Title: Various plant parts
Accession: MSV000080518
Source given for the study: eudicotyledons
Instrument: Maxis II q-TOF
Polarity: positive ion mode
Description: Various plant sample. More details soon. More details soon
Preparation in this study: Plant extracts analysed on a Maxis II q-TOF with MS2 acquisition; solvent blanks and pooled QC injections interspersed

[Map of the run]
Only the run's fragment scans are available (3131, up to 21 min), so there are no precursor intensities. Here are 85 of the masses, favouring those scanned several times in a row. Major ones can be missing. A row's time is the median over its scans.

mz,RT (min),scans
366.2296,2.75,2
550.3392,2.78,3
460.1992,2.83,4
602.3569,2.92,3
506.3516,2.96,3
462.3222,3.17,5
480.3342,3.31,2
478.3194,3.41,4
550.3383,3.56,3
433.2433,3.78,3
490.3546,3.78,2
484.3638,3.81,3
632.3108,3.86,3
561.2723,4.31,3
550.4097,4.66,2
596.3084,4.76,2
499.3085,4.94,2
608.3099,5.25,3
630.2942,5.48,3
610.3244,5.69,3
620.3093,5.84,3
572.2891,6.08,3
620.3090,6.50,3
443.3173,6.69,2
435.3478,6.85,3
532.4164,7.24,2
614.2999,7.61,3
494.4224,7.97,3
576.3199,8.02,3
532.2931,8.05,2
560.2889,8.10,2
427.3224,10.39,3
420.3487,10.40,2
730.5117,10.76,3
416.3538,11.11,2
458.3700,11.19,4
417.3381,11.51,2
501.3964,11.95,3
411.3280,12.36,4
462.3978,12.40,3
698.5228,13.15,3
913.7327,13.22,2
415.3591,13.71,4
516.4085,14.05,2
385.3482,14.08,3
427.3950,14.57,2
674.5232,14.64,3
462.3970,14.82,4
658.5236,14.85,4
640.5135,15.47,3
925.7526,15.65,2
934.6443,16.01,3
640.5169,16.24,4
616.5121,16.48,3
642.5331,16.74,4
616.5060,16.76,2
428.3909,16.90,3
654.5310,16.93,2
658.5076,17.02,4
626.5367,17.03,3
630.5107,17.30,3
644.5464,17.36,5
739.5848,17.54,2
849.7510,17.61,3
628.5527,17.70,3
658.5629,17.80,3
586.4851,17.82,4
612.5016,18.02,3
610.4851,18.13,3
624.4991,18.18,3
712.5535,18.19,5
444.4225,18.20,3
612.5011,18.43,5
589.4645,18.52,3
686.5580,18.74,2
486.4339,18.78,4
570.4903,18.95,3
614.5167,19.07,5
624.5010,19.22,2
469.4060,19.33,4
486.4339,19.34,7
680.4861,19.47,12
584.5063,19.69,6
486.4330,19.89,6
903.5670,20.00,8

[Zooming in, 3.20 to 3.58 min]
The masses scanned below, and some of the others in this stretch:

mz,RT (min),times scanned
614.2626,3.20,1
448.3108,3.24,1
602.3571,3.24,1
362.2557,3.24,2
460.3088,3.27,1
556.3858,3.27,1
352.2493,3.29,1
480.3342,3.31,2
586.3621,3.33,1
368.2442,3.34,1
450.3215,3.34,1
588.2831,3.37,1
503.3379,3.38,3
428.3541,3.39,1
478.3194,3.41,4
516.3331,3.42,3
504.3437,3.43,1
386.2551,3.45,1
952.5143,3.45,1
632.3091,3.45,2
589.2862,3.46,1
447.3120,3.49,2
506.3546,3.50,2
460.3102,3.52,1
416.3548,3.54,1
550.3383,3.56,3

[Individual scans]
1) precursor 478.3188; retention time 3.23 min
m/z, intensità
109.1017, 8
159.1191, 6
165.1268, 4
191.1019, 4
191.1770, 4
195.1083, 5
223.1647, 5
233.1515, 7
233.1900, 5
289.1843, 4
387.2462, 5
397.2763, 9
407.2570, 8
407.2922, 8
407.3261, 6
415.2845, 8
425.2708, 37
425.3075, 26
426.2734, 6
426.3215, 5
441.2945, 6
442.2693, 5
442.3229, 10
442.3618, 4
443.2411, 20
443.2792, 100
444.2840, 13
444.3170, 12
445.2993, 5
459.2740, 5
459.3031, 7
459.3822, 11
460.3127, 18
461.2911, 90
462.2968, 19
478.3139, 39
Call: Ion C27H44NO6+, likely [M+NH4]+ of C27H40O6; structure open. (p = 0.71).
Annotated peaks:
- 109.1017 C8H13+
- 165.1268 C11H17O+
- 233.1900 C16H25O+
- 407.2570 C27H35O3+
- 415.2845 C26H39O4+ loss of CH5NO2
- 425.2708 C27H37O4+ loss of 2 H2O + NH3
- 443.2792 C27H39O5+ loss of H2O + NH3
- 461.2911 C27H41O6+ loss of NH3
- 478.3139 C27H44NO6+ (precursor)
Structure candidates for C27H40O6 [M+NH4]+, most likely first:
- Lucidenic acid N, CC(CCC(=O)O)C1CC(=O)C2(C)C3=C(C(=O)CC12C)C1(C)CCC(O)C(C)(C)C1CC3O 16%
- Porrigenin C, CC1CCC2(OC1)OC1CC3C4CC(O)C5CC(O)C(=O)CC5(C)C4CC(=O)C3(C)C1C2C 4%
- something else 80%

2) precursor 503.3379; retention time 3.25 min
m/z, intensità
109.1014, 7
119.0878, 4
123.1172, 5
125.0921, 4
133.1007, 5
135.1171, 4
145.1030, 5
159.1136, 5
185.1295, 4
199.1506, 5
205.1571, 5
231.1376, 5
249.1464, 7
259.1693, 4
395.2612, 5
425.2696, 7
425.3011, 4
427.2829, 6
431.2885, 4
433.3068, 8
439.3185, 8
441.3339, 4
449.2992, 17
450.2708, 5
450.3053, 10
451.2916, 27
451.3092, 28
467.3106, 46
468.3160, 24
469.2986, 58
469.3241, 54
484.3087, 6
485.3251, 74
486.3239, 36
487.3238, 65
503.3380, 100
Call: Best ion formula, uncertain: C30H47O6+.

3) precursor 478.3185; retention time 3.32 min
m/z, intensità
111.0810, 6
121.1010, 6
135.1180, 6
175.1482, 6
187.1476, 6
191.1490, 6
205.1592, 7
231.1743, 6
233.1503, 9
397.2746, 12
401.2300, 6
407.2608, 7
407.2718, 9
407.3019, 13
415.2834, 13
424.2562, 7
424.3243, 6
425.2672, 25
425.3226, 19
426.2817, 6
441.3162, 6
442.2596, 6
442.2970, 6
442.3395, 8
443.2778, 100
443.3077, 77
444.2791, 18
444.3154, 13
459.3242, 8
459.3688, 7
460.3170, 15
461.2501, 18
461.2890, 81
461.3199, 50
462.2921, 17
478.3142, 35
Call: Best ion formula, uncertain: C27H44NO6+. (p = 0.81).
Annotated peaks:
- 111.0810 C7H11O+
- 187.1476 C14H19+
- 205.1592 C14H21O+
- 231.1743 C16H23O+
- 397.2746 C26H37O3+
- 401.2300 C24H33O5+
- 407.3019 C24H41NO4+•
- 415.2834 C26H39O4+ loss of CH5NO2
- 425.2672 C27H37O4+ loss of 2 H2O + NH3
- 442.2970 C27H40NO4+ loss of 2 H2O
- 443.2778 C27H39O5+ loss of H2O + NH3
- 461.2890 C27H41O6+ loss of NH3
- 478.3142 C27H44NO6+ (precursor)
Structure candidates for C27H40O6 [M+NH4]+, most likely first:
- 2,3-Secoporrigenin, CC1CCC2(OC1)OC1CC3C4CC5OC(=O)CC5C(C)(CC(=O)O)C4CCC3(C)C1C2C 10%
- something else 90%

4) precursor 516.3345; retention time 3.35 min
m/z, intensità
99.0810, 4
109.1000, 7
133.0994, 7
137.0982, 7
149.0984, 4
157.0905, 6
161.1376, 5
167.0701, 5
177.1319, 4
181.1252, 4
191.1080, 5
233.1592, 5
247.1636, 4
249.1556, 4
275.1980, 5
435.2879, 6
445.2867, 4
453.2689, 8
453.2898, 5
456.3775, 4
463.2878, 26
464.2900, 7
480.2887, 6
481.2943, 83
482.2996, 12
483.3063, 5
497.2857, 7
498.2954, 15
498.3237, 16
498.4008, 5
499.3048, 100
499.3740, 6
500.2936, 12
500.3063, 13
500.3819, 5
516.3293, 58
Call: The ion is C30H46NO6+. (p = 0.94).
Annotated peaks:
- 99.0810 C6H11O+
- 167.0701 C9H11O3+
- 435.2879 C29H39O3+
- 481.2943 C30H41O5+ loss of H2O + NH3
- 498.2954 C30H42O6+•
- 498.3237 C30H44NO5+ loss of H2O
- 499.3048 C30H43O6+ loss of NH3
- 516.3293 C30H46NO6+ (precursor)

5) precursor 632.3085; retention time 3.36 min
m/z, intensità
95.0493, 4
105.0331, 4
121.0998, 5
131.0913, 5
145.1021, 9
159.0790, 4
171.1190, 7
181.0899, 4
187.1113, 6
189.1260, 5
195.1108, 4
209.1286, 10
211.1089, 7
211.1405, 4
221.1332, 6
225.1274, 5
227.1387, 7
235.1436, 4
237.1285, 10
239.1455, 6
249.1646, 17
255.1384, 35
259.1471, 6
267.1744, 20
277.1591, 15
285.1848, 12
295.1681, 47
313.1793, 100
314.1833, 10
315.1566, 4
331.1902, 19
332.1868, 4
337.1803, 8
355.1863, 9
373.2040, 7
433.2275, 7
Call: Ion C33H46NO11+, likely [M+NH4]+ of C33H42O11; structure open. (p = 0.95).
Annotated peaks:
- 145.1021 C11H13+
- 187.1113 C13H15O+
- 221.1332 C17H17+
- 225.1274 C16H17O+
- 237.1285 C17H17O+
- 249.1646 C19H21+
- 255.1384 C17H19O2+
- 259.1471 C20H19+
- 267.1744 C19H23O+
- 277.1591 C20H21O+
- 285.1848 C19H25O2+
- 295.1681 C20H23O2+
- 313.1793 C20H25O3+
- 331.1902 C20H27O4+
- 332.1868 C19H26NO4+
- 337.1803 C22H25O3+

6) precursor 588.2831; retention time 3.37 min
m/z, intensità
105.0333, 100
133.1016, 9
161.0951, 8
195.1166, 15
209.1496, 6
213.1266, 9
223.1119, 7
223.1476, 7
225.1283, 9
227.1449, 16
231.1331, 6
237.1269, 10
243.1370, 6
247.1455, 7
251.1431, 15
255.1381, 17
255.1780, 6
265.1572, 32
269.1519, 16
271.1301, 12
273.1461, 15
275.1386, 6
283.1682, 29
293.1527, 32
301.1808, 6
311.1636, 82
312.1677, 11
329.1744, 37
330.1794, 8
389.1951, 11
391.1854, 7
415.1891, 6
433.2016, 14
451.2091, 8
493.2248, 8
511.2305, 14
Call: Ion C31H42NO10+, likely [M+NH4]+ of C31H38O10; structure open. (p = 0.83).
Annotated peaks:
- 105.0333 C7H5O+
- 161.0951 C11H13O+
- 195.1166 C15H15+
- 213.1266 C15H17O+
- 223.1119 C16H15O+
- 223.1476 C17H19+
- 225.1283 C16H17O+
- 237.1269 C17H17O+
- 243.1370 C16H19O2+
- 251.1431 C18H19O+
- 255.1381 C17H19O2+
- 265.1572 C19H21O+
- 269.1519 C18H21O2+
- 283.1682 C19H23O2+
- 293.1527 C20H21O2+
- 301.1808 C19H25O3+
- 311.1636 C20H23O3+
- 329.1744 C20H25O4+
- 389.1951 C22H29O6+
- 451.2091 C27H31O6+
- 493.2248 C29H33O7+
- 511.2305 C29H35O8+ loss of C2H7NO2

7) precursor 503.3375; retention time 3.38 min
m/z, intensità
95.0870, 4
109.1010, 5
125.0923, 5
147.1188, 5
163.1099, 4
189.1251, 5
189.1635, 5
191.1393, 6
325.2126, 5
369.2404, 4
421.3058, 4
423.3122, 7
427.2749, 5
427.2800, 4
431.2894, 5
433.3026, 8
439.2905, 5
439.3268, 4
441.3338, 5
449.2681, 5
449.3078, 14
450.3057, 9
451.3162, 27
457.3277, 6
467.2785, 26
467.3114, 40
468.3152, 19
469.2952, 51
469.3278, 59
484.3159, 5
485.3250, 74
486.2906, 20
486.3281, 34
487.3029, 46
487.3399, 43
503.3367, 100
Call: Best ion formula, uncertain: C30H47O6+. A better scan would help confirm this.

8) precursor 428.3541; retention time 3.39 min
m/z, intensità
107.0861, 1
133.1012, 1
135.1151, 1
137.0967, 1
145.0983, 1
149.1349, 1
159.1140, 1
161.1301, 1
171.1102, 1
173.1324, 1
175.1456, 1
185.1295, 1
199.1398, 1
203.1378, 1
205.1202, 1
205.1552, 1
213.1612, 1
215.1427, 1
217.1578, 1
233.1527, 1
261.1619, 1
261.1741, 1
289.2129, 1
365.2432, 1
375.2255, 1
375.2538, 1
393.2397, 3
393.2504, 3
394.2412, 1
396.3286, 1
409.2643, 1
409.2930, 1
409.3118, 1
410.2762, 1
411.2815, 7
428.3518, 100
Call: Fragments with one fitting formula: 173.1324 C13H17+, 137.0967 C9H13O+, 107.0861 C8H11+.

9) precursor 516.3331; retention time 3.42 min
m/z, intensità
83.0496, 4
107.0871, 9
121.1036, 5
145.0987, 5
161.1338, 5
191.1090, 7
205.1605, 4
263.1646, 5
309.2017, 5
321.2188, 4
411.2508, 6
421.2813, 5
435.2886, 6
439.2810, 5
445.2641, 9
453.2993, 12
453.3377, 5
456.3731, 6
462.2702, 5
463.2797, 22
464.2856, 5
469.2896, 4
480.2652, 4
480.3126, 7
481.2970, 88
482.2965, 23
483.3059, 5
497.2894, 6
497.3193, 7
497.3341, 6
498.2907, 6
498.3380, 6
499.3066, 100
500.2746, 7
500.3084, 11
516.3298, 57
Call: Ion C30H46NO6+, likely [M+NH4]+ of C30H42O6; structure open. (p = 0.78).
Annotated peaks:
- 83.0496 C5H7O+
- 263.1646 C16H23O3+
- 411.2508 C26H35O4+
- 435.2886 C29H39O3+
- 453.2993 C29H41O4+ loss of CH5NO2
- 480.3126 C30H42NO4+ loss of 2 H2O
- 481.2970 C30H41O5+ loss of H2O + NH3
- 499.3066 C30H43O6+ loss of NH3
- 516.3298 C30H46NO6+ (precursor)

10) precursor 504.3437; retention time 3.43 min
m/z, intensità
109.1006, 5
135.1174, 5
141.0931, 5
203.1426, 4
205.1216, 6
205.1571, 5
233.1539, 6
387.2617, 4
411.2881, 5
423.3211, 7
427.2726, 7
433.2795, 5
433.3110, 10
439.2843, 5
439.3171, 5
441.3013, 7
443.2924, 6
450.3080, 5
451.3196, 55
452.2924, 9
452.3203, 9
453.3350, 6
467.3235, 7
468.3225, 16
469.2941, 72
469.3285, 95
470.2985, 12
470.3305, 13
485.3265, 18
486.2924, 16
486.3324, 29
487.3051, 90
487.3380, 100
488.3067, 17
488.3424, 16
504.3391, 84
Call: Losses from the precursor: H2O to 486.3324, 2 H2O to 468.3225. Fragments with one fitting formula: 109.1006 C8H13+. Candidate ion formulas, none certain: C24H52NNaO6P+ 0.36; C28H46N3O5+ 0.27.

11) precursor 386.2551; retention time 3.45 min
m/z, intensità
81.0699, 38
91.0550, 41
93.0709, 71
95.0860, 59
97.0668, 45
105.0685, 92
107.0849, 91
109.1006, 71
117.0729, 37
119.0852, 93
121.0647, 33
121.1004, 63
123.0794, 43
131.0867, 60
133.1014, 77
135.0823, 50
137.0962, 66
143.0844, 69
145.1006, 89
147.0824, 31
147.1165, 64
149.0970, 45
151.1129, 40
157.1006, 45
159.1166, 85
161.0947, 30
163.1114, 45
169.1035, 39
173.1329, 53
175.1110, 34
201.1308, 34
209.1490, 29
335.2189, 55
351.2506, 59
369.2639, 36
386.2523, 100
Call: Ion C20H36NO6+, likely [M+NH4]+ of C20H32O6; structure open. (p = 0.92).
Annotated peaks:
- 81.0699 C6H9+
- 91.0550 C7H7+
- 95.0860 C7H11+
- 107.0849 C8H11+
- 109.1006 C8H13+
- 119.0852 C9H11+
- 121.0647 C8H9O+
- 137.0962 C9H13O+
- 145.1006 C11H13+
- 147.1165 C11H15+
- 149.0970 C10H13O+
- 157.1006 C12H13+
- 159.1166 C12H15+
- 163.1114 C11H15O+
- 173.1329 C13H17+
- 175.1110 C12H15O+
- 386.2523 C20H36NO6+ (precursor)

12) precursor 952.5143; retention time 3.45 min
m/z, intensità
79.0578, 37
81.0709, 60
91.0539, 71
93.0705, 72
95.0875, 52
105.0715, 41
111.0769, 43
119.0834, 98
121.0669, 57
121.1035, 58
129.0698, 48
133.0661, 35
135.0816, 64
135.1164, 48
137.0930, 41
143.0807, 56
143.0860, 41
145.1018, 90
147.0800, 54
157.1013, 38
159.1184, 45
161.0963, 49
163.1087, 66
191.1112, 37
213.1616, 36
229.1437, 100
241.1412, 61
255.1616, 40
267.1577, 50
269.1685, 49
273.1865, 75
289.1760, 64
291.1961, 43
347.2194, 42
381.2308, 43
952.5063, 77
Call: Best ion formula, uncertain: C45H78NO20+. A better scan would help confirm this.

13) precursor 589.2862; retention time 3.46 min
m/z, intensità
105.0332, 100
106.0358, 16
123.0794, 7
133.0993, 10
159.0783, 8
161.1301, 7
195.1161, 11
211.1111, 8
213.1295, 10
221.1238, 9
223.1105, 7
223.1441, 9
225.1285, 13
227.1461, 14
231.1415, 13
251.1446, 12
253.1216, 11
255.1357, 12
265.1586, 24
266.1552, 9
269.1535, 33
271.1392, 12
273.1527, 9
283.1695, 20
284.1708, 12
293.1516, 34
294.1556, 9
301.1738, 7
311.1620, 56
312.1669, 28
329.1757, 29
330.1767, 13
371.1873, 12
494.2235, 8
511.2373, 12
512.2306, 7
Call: Losses from the precursor: C6H6 to 511.2373.

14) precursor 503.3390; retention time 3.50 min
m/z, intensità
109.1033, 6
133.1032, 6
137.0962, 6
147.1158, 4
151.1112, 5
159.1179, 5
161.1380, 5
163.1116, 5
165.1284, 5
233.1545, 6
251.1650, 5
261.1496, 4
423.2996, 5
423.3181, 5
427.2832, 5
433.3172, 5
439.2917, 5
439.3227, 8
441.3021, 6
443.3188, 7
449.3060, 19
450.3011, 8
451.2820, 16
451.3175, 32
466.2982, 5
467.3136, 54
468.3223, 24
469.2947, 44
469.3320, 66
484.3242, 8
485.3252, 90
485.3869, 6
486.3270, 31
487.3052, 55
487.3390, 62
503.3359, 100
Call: Best ion formula, uncertain: C30H47O6+. (p = 0.72).
Annotated peaks:
- 137.0962 C9H13O+
- 147.1158 C11H15+
- 151.1112 C10H15O+
- 163.1116 C11H15O+
- 233.1545 C15H21O2+
- 251.1650 C15H23O3+
- 261.1496 C16H21O3+
- 427.2832 C27H39O4+ loss of C3H8O2
- 439.3227 C29H43O3+ loss of CH2O2 + H2O
- 441.3021 C28H41O4+ loss of C2H6O2
- 449.3060 C30H41O3+ loss of 3 H2O
- 451.2820 C29H39O4+
- 467.3136 C30H43O4+ loss of 2 H2O
- 468.3223 C30H44O4+•
- 469.2947 C29H41O5+
- 485.3252 C30H45O5+ loss of H2O
- 487.3052 C29H43O6+ loss of CH4
- 503.3359 C30H47O6+ (precursor)

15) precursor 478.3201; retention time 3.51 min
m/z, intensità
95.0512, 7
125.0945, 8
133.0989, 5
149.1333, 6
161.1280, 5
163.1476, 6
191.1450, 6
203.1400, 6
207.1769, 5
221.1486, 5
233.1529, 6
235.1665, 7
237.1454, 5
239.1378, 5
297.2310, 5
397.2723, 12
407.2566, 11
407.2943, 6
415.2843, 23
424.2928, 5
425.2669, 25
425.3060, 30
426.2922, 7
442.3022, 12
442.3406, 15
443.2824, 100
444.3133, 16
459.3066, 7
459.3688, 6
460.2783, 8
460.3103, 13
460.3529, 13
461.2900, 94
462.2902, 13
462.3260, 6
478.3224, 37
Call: Best ion formula, uncertain: C27H44NO6+. A better scan would help confirm this.

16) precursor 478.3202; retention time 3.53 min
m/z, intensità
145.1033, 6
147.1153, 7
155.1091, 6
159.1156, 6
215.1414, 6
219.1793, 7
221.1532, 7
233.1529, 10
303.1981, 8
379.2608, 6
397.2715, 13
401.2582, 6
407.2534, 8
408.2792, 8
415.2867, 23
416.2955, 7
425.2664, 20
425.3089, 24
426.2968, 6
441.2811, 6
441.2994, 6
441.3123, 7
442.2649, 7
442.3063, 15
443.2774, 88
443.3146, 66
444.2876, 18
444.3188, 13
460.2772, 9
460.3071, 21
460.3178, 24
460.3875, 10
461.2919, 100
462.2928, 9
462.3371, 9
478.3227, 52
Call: Losses from the precursor: NH3 to 461.2919, H2O to 460.3071.

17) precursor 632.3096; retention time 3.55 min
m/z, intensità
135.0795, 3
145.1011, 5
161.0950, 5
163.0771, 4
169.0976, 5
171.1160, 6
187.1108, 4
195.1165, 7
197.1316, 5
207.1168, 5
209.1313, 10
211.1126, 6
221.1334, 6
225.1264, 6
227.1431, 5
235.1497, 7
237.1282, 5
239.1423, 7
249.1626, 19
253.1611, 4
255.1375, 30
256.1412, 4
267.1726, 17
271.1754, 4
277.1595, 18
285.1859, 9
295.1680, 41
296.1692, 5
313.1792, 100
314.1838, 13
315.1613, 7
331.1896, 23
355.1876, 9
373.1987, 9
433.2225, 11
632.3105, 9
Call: Ion C33H46NO11+, likely [M+NH4]+ of C33H42O11; structure open. (p = 0.95). Likely class: Prenol lipids.
Annotated peaks:
- 145.1011 C11H13+
- 171.1160 C13H15+
- 195.1165 C15H15+
- 197.1316 C15H17+
- 207.1168 C16H15+
- 209.1313 C16H17+
- 211.1126 C15H15O+
- 221.1334 C17H17+
- 225.1264 C16H17O+
- 227.1431 C16H19O+
- 237.1282 C17H17O+
- 239.1423 C17H19O+
- 249.1626 C19H21+
- 255.1375 C17H19O2+
- 277.1595 C20H21O+
- 285.1859 C19H25O2+
- 295.1680 C20H23O2+
- 313.1792 C20H25O3+
- 331.1896 C20H27O4+
- 373.1987 C22H29O5+
- 433.2225 C24H33O7+
- 632.3105 C33H46NO11+ (precursor)

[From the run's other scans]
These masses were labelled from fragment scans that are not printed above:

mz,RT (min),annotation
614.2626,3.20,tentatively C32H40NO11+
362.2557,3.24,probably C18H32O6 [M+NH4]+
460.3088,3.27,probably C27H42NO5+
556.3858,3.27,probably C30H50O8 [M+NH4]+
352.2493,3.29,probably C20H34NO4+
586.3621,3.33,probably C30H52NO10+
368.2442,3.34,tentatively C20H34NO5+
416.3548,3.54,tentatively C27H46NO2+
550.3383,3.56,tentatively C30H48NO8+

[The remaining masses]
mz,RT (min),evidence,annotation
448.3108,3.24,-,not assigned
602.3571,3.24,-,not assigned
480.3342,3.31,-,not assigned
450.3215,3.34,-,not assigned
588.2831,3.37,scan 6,probably C31H38O10 [M+NH4]+
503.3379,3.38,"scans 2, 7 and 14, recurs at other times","tentatively C30H47O6+ (perhaps background, or a peak's tail)"
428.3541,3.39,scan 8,not assigned
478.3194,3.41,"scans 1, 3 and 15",probably C27H40O6 [M+NH4]+
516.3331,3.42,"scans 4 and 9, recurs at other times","probably C30H42O6 [M+NH4]+ (perhaps background, or a peak's tail)"
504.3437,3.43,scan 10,not assigned
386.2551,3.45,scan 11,probably C20H32O6 [M+NH4]+
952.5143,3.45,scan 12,tentatively C45H78NO20+
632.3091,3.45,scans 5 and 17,probably C33H42O11 [M+NH4]+
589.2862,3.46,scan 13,not assigned
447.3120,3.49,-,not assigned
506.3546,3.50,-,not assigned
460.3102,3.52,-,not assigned